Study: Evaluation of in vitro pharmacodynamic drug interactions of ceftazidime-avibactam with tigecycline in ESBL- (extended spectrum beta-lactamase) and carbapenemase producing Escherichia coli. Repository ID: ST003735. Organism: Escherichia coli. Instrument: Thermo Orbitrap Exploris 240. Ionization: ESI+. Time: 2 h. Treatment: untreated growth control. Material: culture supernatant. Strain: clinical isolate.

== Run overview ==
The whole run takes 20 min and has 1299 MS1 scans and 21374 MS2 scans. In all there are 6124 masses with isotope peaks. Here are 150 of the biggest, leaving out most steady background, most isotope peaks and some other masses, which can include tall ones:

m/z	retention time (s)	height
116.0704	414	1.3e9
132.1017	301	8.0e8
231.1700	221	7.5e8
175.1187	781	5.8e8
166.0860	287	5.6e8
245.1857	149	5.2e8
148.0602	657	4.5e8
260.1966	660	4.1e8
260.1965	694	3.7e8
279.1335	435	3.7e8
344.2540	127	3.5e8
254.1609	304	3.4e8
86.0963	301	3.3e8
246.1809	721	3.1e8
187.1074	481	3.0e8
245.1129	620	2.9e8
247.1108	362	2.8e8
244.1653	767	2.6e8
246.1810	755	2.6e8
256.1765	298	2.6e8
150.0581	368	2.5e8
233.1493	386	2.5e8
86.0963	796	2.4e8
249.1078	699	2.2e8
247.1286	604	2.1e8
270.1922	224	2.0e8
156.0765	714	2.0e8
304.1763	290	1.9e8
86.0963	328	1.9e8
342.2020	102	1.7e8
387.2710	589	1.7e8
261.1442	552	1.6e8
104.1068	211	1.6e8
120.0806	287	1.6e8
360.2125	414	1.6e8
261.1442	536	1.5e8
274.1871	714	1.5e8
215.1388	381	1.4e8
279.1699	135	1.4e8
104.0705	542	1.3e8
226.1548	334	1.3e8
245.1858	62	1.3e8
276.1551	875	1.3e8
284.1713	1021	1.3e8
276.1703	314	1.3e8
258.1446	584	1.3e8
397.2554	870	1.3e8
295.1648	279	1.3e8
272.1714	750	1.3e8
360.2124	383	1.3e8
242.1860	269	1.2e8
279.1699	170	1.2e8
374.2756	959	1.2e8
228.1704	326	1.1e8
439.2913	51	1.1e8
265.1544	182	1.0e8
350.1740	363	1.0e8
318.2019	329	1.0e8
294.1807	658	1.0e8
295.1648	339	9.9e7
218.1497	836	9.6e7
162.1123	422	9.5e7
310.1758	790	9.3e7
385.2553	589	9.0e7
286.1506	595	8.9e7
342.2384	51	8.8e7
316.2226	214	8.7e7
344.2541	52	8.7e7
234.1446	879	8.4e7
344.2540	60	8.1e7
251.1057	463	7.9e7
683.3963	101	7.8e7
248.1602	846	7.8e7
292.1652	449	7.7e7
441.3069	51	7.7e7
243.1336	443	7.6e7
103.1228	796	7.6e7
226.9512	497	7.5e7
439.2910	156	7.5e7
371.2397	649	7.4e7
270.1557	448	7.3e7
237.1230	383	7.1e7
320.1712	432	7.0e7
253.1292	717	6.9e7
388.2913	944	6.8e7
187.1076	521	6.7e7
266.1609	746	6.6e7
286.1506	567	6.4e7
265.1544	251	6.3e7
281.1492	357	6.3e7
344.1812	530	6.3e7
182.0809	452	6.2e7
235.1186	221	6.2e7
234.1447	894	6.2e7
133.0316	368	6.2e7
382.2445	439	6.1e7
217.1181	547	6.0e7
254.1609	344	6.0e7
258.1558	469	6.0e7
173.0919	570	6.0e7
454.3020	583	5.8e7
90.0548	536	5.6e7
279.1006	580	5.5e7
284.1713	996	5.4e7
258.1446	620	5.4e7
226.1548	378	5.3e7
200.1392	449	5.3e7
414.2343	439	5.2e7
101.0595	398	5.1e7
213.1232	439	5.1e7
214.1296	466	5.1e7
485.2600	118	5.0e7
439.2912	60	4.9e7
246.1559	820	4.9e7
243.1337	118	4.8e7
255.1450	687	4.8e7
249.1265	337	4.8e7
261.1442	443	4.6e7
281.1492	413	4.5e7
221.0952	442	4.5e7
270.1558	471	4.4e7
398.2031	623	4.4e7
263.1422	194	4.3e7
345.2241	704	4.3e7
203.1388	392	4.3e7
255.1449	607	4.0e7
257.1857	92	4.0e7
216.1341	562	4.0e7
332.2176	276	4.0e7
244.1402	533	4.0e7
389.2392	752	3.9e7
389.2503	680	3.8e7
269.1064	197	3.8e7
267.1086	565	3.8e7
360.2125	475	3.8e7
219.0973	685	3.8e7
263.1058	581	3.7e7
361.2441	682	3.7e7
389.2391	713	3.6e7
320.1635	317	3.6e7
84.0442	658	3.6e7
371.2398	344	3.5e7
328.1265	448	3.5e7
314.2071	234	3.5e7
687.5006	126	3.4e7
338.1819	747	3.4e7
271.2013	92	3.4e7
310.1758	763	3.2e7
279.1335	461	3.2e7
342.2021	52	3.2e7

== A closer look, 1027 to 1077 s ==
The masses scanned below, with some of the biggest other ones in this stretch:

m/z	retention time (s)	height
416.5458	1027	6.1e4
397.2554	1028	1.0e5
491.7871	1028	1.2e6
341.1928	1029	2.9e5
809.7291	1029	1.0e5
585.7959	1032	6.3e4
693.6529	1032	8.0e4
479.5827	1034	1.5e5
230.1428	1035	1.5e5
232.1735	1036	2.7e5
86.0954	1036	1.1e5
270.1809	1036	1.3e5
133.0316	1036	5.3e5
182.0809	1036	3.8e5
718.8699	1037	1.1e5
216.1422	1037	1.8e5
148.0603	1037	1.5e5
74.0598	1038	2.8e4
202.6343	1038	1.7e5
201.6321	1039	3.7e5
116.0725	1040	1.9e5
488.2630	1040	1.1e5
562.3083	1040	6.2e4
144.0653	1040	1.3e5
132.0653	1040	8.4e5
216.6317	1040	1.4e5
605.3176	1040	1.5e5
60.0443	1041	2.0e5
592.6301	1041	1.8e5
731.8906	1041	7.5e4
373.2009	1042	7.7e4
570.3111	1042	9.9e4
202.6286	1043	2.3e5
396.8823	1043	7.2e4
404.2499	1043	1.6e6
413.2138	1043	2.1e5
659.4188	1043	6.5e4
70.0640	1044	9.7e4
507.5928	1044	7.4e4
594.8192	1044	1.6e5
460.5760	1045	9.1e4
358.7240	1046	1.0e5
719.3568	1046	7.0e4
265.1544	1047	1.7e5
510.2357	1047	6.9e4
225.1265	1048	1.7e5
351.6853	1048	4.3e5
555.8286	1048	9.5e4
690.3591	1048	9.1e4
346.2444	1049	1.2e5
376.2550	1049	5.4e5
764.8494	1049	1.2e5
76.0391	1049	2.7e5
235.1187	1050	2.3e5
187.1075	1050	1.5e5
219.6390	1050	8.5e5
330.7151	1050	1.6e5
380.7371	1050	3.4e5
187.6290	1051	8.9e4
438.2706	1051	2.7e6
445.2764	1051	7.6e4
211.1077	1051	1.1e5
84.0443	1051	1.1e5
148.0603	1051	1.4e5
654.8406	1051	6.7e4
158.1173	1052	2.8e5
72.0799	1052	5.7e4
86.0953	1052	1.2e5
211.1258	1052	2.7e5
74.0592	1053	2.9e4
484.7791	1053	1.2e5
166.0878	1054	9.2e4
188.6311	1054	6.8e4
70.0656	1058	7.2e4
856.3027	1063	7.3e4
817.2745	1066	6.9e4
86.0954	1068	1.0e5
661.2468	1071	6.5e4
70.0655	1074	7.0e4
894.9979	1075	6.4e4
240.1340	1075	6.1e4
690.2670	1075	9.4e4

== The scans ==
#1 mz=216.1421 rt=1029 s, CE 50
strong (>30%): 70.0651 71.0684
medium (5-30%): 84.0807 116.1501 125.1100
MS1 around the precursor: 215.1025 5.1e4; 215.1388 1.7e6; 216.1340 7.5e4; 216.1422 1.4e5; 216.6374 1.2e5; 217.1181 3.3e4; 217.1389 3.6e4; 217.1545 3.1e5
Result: Likely formula C10H18N2O3 ([M+H]+, ion C10H19N2O3+). What was isolated is the M+1 isotope of that ion. The spectrum may be mixed.

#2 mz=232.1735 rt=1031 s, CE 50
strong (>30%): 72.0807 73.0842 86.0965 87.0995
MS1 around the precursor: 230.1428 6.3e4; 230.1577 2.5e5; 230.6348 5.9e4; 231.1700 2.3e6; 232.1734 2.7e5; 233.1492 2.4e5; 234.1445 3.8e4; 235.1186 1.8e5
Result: Tentatively ValylIsoleucine, CCC(C)C(NC(=O)C(N)C(C)C)C(=O)O or a related isomer (C11H22N2O3, [M+H]+). Likely class: Carboxylic acids and derivatives. What was isolated is the M+1 isotope of that ion.

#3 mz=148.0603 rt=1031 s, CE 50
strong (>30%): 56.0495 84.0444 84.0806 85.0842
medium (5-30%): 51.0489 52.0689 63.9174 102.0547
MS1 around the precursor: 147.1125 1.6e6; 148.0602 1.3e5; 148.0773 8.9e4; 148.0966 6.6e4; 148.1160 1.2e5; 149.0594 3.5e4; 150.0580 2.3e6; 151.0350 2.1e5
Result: Losses from the precursor: CH2O2 + H2O to 84.0444. Likely glutamic acid, NC(CCC(=O)O)C(=O)O (C5H9NO4, [M+H]+). The spectrum may be mixed.

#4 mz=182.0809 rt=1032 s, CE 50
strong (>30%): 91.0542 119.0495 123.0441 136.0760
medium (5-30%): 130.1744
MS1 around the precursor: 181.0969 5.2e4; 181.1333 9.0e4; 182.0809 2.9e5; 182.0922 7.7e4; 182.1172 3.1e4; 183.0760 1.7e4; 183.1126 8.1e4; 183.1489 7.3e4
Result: Losses from the precursor: CH2O2 to 136.0760. Assigned product ions: 136.0760 C8H10NO+, 123.0441 C7H7O2+, 119.0495 C8H7O+, 91.0542 C7H7+. Tentatively Tyrosine, NC(Cc1ccc(O)cc1)C(=O)O or a related isomer (C9H11NO3, [M+H]+).
Chance of each structure for C9H11NO3 [M+H]+:
Tyrosine, NC(Cc1ccc(O)cc1)C(=O)O, p=0.37
3-Hydroxyphenylalanine, NC(Cc1cccc(O)c1)C(=O)O, p=0.03
o-Tyrosine, NC(Cc1ccccc1O)C(=O)O, p=0.03
none of these, p=0.57

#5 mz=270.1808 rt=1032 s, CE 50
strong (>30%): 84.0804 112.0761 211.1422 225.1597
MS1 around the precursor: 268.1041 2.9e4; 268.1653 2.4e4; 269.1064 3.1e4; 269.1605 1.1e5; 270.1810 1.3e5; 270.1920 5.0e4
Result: Losses from the precursor: CH3NO to 225.1597. Ion formula C13H24N3O3+; adduct and structure open. This scan alone may not settle the call.

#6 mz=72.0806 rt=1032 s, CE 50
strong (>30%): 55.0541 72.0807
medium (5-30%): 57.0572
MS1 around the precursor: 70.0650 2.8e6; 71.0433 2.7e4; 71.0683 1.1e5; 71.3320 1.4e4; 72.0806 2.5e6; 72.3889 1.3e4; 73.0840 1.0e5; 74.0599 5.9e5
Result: Losses from the precursor: NH3 to 55.0541. Ion formula C4H10N+; adduct and structure open.

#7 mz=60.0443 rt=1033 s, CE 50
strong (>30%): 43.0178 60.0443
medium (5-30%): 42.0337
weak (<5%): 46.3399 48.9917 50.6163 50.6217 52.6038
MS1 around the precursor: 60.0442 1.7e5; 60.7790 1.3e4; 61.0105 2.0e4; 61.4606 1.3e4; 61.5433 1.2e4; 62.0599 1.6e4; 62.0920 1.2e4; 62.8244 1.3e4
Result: Losses from the precursor: NH3 to 43.0178, H2O to 42.0337. Assigned ions: 43.0178 C2H3O+, 42.0337 C2H4N+. Ion formula C2H6NO+; adduct and structure open.

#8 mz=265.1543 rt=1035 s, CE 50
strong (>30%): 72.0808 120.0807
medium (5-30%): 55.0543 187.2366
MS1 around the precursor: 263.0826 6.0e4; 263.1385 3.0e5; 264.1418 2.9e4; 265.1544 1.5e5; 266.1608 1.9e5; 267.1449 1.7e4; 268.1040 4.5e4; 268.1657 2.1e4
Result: Fragments: 120.0807 C8H10N+, 72.0808 C4H10N+, 55.0543 C4H7+. Likely Valylphenylalanine, CC(C)C(N)C(=O)NC(Cc1ccccc1)C(=O)O or a close isomer (C14H20N2O3, [M+H]+).
Chance of each structure for C14H20N2O3 [M+H]+:
Valylphenylalanine, CC(C)C(N)C(=O)NC(Cc1ccccc1)C(=O)O, p=0.42
Phenylalanylvaline, CC(C)C(NC(=O)C(N)Cc1ccccc1)C(=O)O, p=0.10
none of these, p=0.48

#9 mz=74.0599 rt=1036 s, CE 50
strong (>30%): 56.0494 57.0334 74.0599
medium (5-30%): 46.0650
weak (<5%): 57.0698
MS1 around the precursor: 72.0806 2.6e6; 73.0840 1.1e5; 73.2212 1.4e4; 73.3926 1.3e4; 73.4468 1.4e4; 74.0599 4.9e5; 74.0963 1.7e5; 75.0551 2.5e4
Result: Losses from the precursor: NH3 to 57.0334, H2O to 56.0494, CO to 46.0650. Peaks explained: 57.0334 C3H5O+, 56.0494 C3H6N+, 46.0650 C2H8N+. Likely formula C3H7NO ([M+H]+, ion C3H8NO+).
Chance of each structure for C3H7NO [M+H]+:
Aminoacetone, CC(=O)CN, p=0.39
Propanamide, CCC(N)=O, p=0.09
2-aminoprop-2-en-1-ol, C=C(N)CO, p=0.03
none of these, p=0.49

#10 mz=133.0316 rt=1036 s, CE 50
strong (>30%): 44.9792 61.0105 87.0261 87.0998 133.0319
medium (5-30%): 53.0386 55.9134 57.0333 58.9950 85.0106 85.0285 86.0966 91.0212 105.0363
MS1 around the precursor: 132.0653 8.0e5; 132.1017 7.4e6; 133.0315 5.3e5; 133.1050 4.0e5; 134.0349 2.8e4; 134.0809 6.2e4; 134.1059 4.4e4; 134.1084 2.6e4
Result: Losses from the precursor: CH2O2 to 87.0261, CH4S to 85.0285. Fragments with one fitting formula: 85.0285 C4H5O2+, 57.0333 C3H5O+, 53.0386 C4H5+. No confident formula. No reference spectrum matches.

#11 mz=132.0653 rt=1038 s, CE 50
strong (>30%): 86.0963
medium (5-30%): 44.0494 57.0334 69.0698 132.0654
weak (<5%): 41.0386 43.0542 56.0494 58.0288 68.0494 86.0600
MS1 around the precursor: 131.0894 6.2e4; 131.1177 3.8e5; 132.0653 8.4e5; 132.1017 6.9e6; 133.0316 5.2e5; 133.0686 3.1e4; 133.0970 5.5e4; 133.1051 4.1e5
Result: Assigned ions: 57.0334 C3H5O+, 44.0494 C2H6N+, 43.0542 C3H7+. Ion formula C5H10NO3+; adduct and structure open. Some main peaks are unassigned, so the spectrum may be mixed. The spectrum may be mixed.

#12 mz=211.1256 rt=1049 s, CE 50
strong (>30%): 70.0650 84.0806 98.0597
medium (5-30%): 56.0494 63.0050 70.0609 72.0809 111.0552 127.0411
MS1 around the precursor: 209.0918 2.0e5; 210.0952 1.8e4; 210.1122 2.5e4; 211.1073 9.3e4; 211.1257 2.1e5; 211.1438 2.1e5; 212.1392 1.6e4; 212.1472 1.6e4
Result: Fragments with one fitting formula: 84.0806 C5H10N+, 72.0809 C4H10N+, 70.0650 C4H8N+, 56.0494 C3H6N+. Possible markers: 84.0806 (lysine or pipecolate immonium), 70.0650 (proline immonium). No confident formula. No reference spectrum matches. The spectrum may be mixed.

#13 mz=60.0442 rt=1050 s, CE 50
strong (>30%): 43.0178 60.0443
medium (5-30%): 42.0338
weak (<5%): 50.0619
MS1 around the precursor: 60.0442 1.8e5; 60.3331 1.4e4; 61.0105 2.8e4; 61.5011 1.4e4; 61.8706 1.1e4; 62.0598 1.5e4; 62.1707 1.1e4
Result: Losses from the precursor: NH3 to 43.0178, H2O to 42.0338. Assigned ions: 43.0178 C2H3O+, 42.0338 C2H4N+. Likely formula C2H5NO ([M+H]+, ion C2H6NO+).
Chance of each structure for C2H5NO [M+H]+:
Acetamide, CC(N)=O, p=0.45
none of these, p=0.55

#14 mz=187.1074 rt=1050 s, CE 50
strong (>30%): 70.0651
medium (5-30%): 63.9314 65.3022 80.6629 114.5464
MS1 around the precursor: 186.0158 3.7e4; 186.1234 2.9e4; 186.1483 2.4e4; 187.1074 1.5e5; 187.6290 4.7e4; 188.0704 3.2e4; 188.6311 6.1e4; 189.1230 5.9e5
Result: Likely formula C8H14N2O3 ([M+H]+, ion C8H15N2O3+).
Chance of each structure for C8H14N2O3 [M+H]+:
Alanyl-proline, CC(N)C(=O)N1CCCC1C(=O)O, p=0.05
Methyl prolylglycinate, COC(=O)CNC(=O)C1CCCN1, p=0.05
none of these, p=0.90

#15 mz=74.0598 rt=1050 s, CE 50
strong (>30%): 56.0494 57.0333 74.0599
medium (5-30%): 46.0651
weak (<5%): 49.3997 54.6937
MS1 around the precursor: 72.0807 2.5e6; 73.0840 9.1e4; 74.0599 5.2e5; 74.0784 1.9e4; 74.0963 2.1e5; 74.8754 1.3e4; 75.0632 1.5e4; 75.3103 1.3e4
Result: Losses from the precursor: NH3 to 57.0333, H2O to 56.0494, CO to 46.0651. Fragment formulas: 57.0333 C3H5O+, 56.0494 C3H6N+, 46.0651 C2H8N+. Likely formula C3H7NO ([M+H]+, ion C3H8NO+).
Chance of each structure for C3H7NO [M+H]+:
Aminoacetone, CC(=O)CN, p=0.39
Propanamide, CCC(N)=O, p=0.09
2-aminoprop-2-en-1-ol, C=C(N)CO, p=0.03
none of these, p=0.49

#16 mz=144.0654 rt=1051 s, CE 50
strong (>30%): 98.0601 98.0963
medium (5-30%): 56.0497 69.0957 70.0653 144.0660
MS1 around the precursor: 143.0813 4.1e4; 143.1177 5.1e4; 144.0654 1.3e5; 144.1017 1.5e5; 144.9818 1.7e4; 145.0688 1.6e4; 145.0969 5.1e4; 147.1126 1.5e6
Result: Losses from the precursor: CH2O2 to 98.0601. Assigned ions: 98.0601 C5H8NO+, 70.0653 C4H8N+. Likely formula C6H9NO3 ([M+H]+, ion C6H10NO3+). Some main peaks are unassigned, so the spectrum may be mixed. The spectrum may be mixed.

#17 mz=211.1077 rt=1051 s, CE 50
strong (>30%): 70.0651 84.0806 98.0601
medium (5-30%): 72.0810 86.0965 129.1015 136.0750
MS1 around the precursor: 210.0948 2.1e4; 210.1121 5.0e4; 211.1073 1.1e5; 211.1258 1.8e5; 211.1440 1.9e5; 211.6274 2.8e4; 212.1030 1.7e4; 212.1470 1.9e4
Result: Fragments: 136.0750 C8H10NO+, 98.0601 C5H8NO+, 86.0965 C5H12N+, 84.0806 C5H10N+, 72.0810 C4H10N+, 70.0651 C4H8N+. Likely formula C10H14N2O3 ([M+H]+, ion C10H15N2O3+). The spectrum may be mixed.

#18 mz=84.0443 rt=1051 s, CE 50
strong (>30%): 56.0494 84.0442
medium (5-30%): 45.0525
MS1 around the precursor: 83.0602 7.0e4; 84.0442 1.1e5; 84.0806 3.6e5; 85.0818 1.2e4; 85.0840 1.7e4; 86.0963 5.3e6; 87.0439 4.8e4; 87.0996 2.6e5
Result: Losses from the precursor: CO to 56.0494. Ion formula C4H6NO+; adduct and structure open. This scan alone may not settle the call. The spectrum may be mixed.

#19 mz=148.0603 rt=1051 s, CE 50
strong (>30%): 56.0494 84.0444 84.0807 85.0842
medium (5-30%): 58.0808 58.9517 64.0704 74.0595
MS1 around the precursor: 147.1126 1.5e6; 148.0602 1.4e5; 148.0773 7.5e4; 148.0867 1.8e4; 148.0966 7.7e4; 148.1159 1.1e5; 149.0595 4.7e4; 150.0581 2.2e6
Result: Losses from the precursor: CH2O2 + H2O to 84.0444. Fragments: 84.0444 C4H6NO+, 74.0595 C3H8NO+, 56.0494 C3H6N+. Likely glutamic acid, NC(CCC(=O)O)C(=O)O (C5H9NO4, [M+H]+). The spectrum may be mixed.

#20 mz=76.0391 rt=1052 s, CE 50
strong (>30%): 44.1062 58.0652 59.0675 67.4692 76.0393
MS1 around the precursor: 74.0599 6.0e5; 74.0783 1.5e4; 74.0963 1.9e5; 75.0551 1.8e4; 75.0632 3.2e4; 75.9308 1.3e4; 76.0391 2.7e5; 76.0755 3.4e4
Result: Ion formula probably C2H6NO2+. Some main peaks are unassigned, so the spectrum may be mixed.

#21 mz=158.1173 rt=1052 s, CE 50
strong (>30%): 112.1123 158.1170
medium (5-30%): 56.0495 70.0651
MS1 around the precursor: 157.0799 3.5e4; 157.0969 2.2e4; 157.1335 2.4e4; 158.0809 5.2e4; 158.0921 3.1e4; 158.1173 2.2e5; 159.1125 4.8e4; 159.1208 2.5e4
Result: Losses from the precursor: CH2O2 to 112.1123. Peaks explained: 112.1123 C7H14N+, 70.0651 C4H8N+, 56.0495 C3H6N+. Likely formula C8H15NO2 ([M+H]+, ion C8H16NO2+). Likely class: Carboxylic acids and derivatives.

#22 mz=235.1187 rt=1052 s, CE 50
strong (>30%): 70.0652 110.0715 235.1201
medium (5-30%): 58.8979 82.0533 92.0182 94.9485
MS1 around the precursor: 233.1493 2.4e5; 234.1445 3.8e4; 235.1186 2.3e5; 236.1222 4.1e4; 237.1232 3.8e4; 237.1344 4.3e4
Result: Assigned ions: 110.0715 C5H8N3+, 70.0652 C4H8N+. Likely Cyclo(his-pro), O=C1C(Cc2cnc[nH]2)N=C(O)C2CCCN12 (C11H14N4O2, [M+H]+).
Chance of each structure for C11H14N4O2 [M+H]+:
Cyclo(his-pro), O=C1C(Cc2cnc[nH]2)N=C(O)C2CCCN12, p=0.82
none of these, p=0.18

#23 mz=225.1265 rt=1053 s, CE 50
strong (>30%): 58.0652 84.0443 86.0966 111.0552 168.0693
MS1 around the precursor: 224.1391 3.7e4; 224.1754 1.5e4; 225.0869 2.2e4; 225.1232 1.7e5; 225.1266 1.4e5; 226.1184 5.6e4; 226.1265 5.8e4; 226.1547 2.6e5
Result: Ion formula C8H21N2O3S+; adduct and structure open. This scan alone may not settle the call. The spectrum may be mixed.

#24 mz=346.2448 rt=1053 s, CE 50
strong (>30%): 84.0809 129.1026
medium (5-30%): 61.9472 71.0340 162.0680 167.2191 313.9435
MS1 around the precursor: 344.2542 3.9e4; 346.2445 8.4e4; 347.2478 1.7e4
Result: Ion formula probably C15H32N5O4+. This scan alone may not settle the call.
Chance of each structure for C15H31N5O4 [M+H]+:
Lys-Lys-Ala, CC(NC(=O)C(CCCCN)NC(=O)C(N)CCCCN)C(=O)O, p=0.27
Ala-Lys-Lys, CC(N)C(=O)NC(CCCCN)C(=O)NC(CCCCN)C(=O)O, p=0.05
lysylalanyllysine, CC(NC(=O)C(N)CCCCN)C(=O)NC(CCCCN)C(=O)O, p=0.05
none of these, p=0.63

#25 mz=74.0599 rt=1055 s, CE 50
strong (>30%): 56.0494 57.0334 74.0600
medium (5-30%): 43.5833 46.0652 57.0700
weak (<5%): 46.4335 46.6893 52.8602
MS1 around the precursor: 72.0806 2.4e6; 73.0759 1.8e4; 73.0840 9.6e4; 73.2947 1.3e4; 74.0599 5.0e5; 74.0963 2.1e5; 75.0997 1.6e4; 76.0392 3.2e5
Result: Losses from the precursor: NH3 to 57.0334, H2O to 56.0494, CO to 46.0652. Peaks explained: 57.0334 C3H5O+, 56.0494 C3H6N+. Likely formula C3H7NO ([M+H]+, ion C3H8NO+).
Chance of each structure for C3H7NO [M+H]+:
Aminoacetone, CC(=O)CN, p=0.39
Propanamide, CCC(N)=O, p=0.09
2-aminoprop-2-en-1-ol, C=C(N)CO, p=0.03
none of these, p=0.49

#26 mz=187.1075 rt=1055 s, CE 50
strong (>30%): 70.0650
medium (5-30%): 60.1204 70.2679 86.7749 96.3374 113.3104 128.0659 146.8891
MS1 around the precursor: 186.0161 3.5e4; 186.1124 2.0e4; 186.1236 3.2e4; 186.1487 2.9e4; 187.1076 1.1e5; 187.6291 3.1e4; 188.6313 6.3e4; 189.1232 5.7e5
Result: Likely formula C8H14N2O3 ([M+H]+, ion C8H15N2O3+). Some main peaks are unassigned, so the spectrum may be mixed.

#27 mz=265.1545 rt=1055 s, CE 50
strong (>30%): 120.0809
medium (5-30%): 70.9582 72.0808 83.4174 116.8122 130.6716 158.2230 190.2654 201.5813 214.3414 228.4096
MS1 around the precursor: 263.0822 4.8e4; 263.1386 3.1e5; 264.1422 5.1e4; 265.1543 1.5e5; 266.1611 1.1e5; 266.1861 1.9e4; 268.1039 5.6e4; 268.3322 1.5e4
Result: Ion formula probably C14H21N2O3+. Some main peaks are unassigned, so the spectrum may be mixed.

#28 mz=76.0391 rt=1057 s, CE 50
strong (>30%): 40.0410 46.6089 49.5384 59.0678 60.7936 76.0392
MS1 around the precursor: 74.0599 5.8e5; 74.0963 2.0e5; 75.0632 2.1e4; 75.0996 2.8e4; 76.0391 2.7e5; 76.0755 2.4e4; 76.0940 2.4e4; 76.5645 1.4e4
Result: Ion formula probably C2H6NO2+. This scan alone may not settle the call. Some main peaks are unassigned, so the spectrum may be mixed.

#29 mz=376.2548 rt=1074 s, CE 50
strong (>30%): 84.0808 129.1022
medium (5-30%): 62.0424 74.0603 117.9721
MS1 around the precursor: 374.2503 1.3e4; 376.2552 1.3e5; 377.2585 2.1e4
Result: Fragment formulas: 129.1022 C6H13N2O+, 84.0808 C5H10N+, 74.0603 C3H8NO+. Ion formula probably C16H34N5O5+.
Chance of each structure for C16H33N5O5 [M+H]+:
Lys-Lys-Thr, CC(O)C(NC(=O)C(CCCCN)NC(=O)C(N)CCCCN)C(=O)O, p=0.11
threonyllysyllysine, CC(O)C(N)C(=O)NC(CCCCN)C(=O)NC(CCCCN)C(=O)O, p=0.07
lysylthreonyllysine, CC(O)C(NC(=O)C(N)CCCCN)C(=O)NC(CCCCN)C(=O)O, p=0.06
none of these, p=0.76

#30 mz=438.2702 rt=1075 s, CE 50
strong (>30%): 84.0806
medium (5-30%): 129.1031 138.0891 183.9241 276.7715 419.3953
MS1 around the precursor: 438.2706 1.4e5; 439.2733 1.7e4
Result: Likely formula C21H35N5O5 ([M+H]+, ion C21H36N5O5+). This scan alone may not settle the call.
Chance of each structure for C21H35N5O5 [M+H]+:
Lysyl-tyrosyl-lysine acetate, NCCCCC(N)C(=O)NC(Cc1ccc(O)cc1)C(=O)NC(CCCCN)C(=O)O, p=0.25
Lys-Lys-Tyr, NCCCCC(N)C(=O)NC(CCCCN)C(=O)NC(Cc1ccc(O)cc1)C(=O)O, p=0.22
none of these, p=0.53

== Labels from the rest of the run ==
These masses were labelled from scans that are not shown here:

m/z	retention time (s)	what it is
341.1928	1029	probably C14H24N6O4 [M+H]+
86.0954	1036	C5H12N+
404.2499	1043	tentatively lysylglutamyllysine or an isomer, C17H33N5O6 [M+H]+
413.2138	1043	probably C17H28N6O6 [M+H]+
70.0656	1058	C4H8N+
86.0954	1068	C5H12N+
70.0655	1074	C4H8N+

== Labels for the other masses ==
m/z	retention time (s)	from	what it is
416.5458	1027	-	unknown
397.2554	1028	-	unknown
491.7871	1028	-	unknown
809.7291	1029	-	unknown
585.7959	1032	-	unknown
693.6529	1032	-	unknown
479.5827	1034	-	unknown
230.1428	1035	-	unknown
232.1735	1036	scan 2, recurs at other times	perhaps an isotope peak of C11H23N2O3+ (perhaps background, or a peak's tail)
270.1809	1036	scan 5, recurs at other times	probably C13H24N3O3+ (perhaps background, or a peak's tail)
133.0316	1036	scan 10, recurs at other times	unknown (perhaps background, or a peak's tail)
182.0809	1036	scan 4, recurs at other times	tentatively Tyrosine or an isomer, C9H11NO3 [M+H]+ (perhaps background, or a peak's tail)
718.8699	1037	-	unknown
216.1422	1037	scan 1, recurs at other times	perhaps an isotope peak of C10H19N2O3+ (perhaps background, or a peak's tail)
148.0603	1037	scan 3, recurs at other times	likely glutamic acid, C5H9NO4 [M+H]+ (the spectrum may be mixed) (perhaps background, or a peak's tail)
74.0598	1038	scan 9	probably C3H7NO [M+H]+
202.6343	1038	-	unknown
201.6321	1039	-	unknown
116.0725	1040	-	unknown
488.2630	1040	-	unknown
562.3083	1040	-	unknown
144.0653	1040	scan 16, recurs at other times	probably C6H9NO3 [M+H]+ (the spectrum may be mixed) (perhaps background, or a peak's tail)
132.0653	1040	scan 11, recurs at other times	probably C5H10NO3+ (the spectrum may be mixed) (perhaps background, or a peak's tail)
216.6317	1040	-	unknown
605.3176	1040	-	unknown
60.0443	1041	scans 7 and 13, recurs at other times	probably C2H5NO [M+H]+ (perhaps background, or a peak's tail)
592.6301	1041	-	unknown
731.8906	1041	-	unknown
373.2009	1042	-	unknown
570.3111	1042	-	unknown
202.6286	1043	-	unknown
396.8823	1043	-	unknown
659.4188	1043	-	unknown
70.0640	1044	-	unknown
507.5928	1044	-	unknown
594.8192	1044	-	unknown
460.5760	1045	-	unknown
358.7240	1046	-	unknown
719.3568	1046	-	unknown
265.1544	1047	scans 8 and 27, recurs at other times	likely Valylphenylalanine or an isomer, C14H20N2O3 [M+H]+ (perhaps background, or a peak's tail)
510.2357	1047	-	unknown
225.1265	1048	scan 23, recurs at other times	probably C8H21N2O3S+ (the spectrum may be mixed) (perhaps background, or a peak's tail)
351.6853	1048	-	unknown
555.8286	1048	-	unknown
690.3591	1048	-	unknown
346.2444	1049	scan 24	tentatively C15H32N5O4+
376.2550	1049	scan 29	tentatively C16H34N5O5+
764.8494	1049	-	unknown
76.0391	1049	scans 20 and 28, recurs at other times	tentatively C2H6NO2+ (the spectrum may be mixed) (perhaps background, or a peak's tail)
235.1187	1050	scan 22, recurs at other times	likely Cyclo(his-pro), C11H14N4O2 [M+H]+ (perhaps background, or a peak's tail)
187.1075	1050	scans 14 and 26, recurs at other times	probably C8H14N2O3 [M+H]+ (perhaps background, or a peak's tail)
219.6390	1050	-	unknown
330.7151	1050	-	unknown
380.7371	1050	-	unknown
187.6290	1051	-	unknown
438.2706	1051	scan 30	probably C21H35N5O5 [M+H]+
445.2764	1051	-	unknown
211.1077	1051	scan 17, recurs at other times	probably C10H14N2O3 [M+H]+ (the spectrum may be mixed) (perhaps background, or a peak's tail)
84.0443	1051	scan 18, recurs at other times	probably C4H6NO+ (the spectrum may be mixed) (perhaps background, or a peak's tail)
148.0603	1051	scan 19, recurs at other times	likely glutamic acid, C5H9NO4 [M+H]+ (the spectrum may be mixed) (perhaps background, or a peak's tail)
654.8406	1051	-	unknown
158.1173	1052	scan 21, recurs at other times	probably C8H15NO2 [M+H]+ (perhaps background, or a peak's tail)
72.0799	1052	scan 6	C4H10N+
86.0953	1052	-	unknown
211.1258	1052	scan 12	unknown
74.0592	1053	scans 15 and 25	probably C3H7NO [M+H]+
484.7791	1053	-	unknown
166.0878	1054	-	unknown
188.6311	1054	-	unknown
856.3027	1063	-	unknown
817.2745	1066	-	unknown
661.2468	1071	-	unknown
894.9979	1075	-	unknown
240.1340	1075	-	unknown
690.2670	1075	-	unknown